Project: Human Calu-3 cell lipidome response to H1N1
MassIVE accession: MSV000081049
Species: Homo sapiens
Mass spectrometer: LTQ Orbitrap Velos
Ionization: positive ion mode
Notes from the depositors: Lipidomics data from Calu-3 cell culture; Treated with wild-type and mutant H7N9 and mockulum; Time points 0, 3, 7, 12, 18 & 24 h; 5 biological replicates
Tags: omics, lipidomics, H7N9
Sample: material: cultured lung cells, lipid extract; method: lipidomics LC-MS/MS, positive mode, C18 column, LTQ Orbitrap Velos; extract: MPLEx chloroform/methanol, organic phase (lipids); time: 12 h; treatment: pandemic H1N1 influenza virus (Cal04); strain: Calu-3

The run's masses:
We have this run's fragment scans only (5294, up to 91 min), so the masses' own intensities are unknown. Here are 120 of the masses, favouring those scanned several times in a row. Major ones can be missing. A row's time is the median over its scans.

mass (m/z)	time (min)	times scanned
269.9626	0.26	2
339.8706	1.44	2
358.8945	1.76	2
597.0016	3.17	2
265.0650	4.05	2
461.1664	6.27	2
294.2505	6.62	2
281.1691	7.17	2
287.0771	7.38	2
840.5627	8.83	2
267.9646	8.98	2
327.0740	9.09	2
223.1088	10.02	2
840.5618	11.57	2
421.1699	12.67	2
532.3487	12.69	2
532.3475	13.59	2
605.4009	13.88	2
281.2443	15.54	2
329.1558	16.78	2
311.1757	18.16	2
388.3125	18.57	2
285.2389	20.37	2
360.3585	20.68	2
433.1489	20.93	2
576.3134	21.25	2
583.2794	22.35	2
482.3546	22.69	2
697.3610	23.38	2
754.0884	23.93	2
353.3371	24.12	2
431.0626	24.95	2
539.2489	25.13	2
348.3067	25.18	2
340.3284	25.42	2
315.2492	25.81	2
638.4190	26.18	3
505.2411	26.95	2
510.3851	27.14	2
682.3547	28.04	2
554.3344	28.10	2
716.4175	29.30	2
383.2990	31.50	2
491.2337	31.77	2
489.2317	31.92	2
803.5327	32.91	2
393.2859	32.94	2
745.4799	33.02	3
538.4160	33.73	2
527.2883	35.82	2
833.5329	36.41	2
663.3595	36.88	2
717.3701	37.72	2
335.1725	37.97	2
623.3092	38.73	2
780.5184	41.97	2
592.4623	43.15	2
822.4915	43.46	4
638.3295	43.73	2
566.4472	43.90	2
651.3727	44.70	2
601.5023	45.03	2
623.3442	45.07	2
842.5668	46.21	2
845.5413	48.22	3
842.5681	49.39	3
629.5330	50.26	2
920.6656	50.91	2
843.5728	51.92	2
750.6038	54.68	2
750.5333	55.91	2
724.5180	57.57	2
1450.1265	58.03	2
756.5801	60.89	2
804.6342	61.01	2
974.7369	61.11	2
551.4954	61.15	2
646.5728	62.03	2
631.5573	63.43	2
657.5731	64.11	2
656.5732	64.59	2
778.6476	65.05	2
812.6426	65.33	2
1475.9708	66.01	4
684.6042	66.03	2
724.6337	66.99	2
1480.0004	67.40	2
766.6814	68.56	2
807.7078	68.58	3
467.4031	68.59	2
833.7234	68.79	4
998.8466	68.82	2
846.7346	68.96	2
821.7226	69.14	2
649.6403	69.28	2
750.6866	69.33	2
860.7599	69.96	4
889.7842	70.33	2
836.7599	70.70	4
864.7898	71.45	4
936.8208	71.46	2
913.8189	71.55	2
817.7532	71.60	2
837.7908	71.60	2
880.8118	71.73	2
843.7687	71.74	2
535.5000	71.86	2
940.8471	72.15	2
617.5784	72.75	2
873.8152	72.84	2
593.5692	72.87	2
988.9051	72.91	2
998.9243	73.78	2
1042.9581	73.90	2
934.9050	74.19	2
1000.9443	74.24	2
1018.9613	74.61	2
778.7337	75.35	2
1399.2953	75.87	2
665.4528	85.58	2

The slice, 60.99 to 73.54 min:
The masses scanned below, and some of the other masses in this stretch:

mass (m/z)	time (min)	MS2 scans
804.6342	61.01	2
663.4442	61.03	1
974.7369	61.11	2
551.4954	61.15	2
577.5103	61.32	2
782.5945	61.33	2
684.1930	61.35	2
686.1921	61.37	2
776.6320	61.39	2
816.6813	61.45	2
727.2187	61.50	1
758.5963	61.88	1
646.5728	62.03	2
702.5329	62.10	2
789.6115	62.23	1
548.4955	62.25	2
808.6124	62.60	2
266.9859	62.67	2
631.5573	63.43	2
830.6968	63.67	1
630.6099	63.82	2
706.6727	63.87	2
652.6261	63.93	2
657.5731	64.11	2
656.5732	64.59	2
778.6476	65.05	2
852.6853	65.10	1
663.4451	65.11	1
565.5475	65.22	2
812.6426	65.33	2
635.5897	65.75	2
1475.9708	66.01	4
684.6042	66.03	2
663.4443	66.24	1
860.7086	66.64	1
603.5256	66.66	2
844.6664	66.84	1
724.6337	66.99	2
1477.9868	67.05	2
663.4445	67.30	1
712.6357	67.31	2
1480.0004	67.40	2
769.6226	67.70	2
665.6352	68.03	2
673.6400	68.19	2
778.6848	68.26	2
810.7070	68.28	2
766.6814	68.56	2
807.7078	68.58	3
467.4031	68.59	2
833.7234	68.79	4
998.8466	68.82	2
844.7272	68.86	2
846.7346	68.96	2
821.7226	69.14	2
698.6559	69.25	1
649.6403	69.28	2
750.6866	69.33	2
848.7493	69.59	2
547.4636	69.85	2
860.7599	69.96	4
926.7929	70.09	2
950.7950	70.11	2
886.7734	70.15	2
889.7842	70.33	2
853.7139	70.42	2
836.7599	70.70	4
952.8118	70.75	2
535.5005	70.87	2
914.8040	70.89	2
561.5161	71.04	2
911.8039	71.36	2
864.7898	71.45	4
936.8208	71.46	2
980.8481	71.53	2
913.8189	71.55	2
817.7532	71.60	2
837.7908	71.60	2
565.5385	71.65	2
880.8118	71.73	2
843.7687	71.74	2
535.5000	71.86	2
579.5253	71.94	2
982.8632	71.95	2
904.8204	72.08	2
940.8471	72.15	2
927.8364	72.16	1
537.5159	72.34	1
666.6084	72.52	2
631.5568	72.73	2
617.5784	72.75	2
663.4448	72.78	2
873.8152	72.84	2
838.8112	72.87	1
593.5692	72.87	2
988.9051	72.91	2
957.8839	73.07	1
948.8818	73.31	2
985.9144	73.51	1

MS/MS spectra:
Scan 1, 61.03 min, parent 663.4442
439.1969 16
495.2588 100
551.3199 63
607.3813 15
Mass differences fit C4H8 to 607.3813. Candidate ion formulas, none certain: C38H63O9+ 0.13.

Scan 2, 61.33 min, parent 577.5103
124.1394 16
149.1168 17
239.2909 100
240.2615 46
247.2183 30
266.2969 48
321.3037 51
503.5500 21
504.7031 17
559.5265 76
Low-mass fragments fit 149.1168 C7H17O3+.

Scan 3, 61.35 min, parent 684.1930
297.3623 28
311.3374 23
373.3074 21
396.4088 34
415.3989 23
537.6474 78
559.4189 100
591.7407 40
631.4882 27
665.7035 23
Reads as siloxane background ion. This scan alone may not settle the call.

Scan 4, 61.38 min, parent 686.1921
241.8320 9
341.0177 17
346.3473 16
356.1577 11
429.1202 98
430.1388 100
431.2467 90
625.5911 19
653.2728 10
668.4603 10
Tentative composition C29H36NO18+. This scan alone may not settle the call.
Peak assignments:
  430.1388 C26H22O6+•
  429.1202 C22H21O9+
  356.1577 C28H20+•

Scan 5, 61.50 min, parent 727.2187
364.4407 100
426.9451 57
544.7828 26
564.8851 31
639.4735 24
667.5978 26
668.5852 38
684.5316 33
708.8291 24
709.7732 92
Tentative composition C31H39N2O18+. This ion alone may not settle the call. Some main peaks are unassigned, so the spectrum may be mixed.

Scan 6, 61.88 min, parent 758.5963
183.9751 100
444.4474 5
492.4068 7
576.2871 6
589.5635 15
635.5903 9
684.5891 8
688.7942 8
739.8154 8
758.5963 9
Tentative composition C43H83NO7P+. The selected precursor is its M+2 isotope peak.

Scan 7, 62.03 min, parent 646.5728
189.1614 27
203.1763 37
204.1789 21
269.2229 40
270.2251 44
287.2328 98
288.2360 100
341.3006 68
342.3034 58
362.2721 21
Not annotated.

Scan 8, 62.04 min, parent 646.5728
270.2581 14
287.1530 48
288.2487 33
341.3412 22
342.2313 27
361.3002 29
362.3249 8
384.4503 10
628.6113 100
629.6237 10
Tentative composition C41H76NO4+. This scan alone may not settle the call.

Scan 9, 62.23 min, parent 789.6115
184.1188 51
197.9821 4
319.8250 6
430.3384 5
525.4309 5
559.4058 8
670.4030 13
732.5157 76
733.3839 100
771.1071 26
Tentative composition C43H86N2O8P+. Some main peaks are unassigned, so the spectrum may be mixed.

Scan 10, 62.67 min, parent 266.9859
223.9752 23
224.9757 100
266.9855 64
Reads as inorganic or metal-containing ion.

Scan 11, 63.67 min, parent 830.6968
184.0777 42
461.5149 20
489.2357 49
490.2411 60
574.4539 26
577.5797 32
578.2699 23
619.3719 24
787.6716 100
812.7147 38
Tentative composition C48H97NO7P+. This scan alone may not settle the call.

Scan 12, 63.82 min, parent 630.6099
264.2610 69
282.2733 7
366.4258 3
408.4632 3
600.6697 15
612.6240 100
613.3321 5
Reads as inorganic or metal-containing ion. This scan alone may not settle the call.

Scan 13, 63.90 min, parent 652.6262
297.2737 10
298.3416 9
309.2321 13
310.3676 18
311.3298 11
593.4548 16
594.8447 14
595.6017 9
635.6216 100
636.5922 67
Candidate ion formulas, none certain: C41H82NO4+ 0.40.

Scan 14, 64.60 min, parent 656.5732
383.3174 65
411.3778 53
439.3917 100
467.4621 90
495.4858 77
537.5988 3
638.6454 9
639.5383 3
Candidate ion formulas, none certain: C41H74N3O3+ 0.46.

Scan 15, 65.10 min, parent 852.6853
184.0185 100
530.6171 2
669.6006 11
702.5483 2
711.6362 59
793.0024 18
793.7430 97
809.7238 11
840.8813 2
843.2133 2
Tentative composition C50H95NO7P+. Some main peaks are unassigned, so the spectrum may be mixed.

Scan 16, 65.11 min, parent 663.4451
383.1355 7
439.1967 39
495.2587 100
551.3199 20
Candidate ion formulas, none certain: C38H63O9+ 0.39.

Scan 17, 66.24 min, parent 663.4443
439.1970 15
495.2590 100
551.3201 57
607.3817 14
Mass differences fit C4H8 to 607.3817. Candidate ion formulas, none certain: C38H63O9+ 0.16.

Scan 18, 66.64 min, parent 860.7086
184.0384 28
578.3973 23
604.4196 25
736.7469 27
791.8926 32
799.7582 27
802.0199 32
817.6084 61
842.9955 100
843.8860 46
Tentative composition C49H99NO8P+. This scan alone may not settle the call.

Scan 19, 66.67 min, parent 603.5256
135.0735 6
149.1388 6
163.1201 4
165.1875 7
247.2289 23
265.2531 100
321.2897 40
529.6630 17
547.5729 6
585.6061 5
Low-mass fragments fit 149.1388 C5H17N4O+. Candidate ion formulas, none certain: C41H67N2O+ 0.16.

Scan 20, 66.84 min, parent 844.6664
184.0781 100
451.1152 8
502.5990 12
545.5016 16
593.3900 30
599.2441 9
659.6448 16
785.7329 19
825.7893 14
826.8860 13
Tentative composition C51H90NO8+.

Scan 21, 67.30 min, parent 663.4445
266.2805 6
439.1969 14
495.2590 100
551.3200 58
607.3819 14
Mass differences fit C4H8 to 607.3819. Candidate ion formulas, none certain: C38H63O9+ 0.20.

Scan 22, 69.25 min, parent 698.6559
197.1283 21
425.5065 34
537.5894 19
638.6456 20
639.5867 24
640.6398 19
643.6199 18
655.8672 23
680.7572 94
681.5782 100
Reads as inorganic or metal-containing ion.

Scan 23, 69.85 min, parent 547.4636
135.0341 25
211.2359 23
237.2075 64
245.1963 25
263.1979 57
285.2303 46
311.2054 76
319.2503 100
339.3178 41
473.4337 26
Unassigned.

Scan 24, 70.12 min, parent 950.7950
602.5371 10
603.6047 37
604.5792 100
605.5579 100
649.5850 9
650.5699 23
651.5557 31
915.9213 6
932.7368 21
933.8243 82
Tentative composition C57H109NO7P+. This scan alone may not settle the call.

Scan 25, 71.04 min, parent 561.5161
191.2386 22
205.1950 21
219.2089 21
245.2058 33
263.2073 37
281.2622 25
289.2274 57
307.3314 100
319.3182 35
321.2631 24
Unknown.

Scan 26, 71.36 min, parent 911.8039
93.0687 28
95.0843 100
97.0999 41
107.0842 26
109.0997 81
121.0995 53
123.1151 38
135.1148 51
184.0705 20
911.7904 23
Tentative composition C59H107O6+. Some main peaks are unassigned, so the spectrum may be mixed.

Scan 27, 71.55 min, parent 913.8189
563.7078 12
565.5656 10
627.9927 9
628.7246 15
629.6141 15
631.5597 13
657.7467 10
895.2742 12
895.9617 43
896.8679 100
Tentative composition C57H110NaO6+.

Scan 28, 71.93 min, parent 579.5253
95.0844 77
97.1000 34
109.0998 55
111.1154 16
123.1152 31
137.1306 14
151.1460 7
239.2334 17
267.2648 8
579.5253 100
Tentative composition C37H69O4+. The selected precursor is its M+2 isotope peak.

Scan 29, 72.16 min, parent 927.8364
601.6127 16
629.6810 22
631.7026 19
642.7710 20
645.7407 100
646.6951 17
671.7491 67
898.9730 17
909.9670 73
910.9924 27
Tentative composition C60H111O6+. This scan alone may not settle the call.

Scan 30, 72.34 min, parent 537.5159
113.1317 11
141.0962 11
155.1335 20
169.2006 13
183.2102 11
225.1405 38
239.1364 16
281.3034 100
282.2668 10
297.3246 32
Low-mass fragments fit 113.1317 C8H17+.

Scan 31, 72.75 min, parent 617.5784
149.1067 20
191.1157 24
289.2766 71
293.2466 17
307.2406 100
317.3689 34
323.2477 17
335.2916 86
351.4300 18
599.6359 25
Low-mass fragments fit 149.1067 C9H13N2+.

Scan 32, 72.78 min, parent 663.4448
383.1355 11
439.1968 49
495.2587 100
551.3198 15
Candidate ion formulas, none certain: C38H63O9+ 0.21.

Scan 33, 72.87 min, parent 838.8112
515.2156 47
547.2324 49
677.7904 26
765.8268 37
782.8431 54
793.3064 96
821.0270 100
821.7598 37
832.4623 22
Tentative composition C53H106NO5+. The selected precursor is its M+2 isotope peak.

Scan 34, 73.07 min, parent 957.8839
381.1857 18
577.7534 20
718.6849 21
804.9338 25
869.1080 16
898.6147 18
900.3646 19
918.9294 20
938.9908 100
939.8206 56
Tentative composition C62H117O6+.

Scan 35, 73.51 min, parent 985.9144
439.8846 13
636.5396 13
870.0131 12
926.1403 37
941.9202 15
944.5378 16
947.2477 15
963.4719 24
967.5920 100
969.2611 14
Tentative composition C64H121O6+. This ion alone may not settle the call.

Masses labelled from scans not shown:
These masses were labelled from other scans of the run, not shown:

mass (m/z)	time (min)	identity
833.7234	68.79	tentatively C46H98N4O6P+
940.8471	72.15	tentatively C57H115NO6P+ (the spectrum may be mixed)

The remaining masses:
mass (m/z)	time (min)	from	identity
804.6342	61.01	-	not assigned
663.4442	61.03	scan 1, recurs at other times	not assigned (perhaps background, or a peak's tail)
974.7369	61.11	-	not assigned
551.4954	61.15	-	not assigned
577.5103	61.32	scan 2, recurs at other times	not assigned (perhaps background, or a peak's tail)
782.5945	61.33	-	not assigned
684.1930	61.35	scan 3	probably a siloxane background ion
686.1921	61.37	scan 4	tentatively C29H36NO18+
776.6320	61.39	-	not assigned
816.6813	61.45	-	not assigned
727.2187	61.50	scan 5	tentatively C31H39N2O18+ (the spectrum may be mixed)
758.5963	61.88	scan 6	perhaps an isotope peak of C43H83NO7P+
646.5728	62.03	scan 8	tentatively C41H76NO4+
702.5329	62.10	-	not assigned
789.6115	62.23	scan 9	tentatively C43H86N2O8P+ (the spectrum may be mixed)
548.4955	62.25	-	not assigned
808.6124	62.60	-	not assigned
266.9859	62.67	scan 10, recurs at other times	probably an inorganic or metal-containing ion (perhaps background, or a peak's tail)
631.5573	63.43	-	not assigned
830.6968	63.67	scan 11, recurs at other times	tentatively C48H97NO7P+ (perhaps background, or a peak's tail)
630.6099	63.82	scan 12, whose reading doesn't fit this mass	not assigned
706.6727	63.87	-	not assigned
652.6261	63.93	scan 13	not assigned
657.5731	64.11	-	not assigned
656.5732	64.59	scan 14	not assigned
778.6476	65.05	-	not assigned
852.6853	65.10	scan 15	tentatively C50H95NO7P+ (the spectrum may be mixed)
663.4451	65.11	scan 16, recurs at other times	not assigned (perhaps background, or a peak's tail)
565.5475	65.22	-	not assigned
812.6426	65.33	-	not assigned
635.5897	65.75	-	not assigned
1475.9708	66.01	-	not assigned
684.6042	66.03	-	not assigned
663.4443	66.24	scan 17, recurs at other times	not assigned (perhaps background, or a peak's tail)
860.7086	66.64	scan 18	tentatively C49H99NO8P+
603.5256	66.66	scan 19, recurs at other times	not assigned (perhaps background, or a peak's tail)
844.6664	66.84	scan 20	tentatively C51H90NO8+
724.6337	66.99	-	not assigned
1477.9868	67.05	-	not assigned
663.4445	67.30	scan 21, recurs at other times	not assigned (perhaps background, or a peak's tail)
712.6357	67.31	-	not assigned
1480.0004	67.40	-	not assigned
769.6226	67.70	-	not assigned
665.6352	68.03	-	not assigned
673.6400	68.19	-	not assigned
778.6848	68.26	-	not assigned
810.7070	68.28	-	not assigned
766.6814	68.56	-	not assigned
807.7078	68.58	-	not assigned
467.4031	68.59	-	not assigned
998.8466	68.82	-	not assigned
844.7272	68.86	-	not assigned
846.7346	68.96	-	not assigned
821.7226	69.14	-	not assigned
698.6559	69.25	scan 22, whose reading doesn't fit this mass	not assigned
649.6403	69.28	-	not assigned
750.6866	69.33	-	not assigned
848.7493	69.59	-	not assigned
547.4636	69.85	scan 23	not assigned
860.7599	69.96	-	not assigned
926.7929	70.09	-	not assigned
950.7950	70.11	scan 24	tentatively C57H109NO7P+
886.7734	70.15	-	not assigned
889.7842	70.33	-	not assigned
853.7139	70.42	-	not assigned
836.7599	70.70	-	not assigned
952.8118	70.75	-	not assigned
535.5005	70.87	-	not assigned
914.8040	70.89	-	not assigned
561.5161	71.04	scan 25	not assigned
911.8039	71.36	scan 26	tentatively C59H107O6+ (the spectrum may be mixed)
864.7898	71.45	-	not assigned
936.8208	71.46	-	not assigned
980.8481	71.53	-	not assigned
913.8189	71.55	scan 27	tentatively C57H110NaO6+
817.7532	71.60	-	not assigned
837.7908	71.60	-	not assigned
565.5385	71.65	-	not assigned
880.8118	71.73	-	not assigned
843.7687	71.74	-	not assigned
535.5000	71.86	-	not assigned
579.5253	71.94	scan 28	perhaps an isotope peak of C37H69O4+
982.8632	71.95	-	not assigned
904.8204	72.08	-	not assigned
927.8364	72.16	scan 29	tentatively C60H111O6+
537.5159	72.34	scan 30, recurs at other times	not assigned (perhaps background, or a peak's tail)
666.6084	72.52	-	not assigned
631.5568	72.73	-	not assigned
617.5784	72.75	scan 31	not assigned
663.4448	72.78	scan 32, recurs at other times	not assigned (perhaps background, or a peak's tail)
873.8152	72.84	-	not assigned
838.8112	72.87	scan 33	perhaps an isotope peak of C53H106NO5+
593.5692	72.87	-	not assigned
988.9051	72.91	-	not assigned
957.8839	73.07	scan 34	tentatively C62H117O6+
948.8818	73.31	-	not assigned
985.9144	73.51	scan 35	tentatively C64H121O6+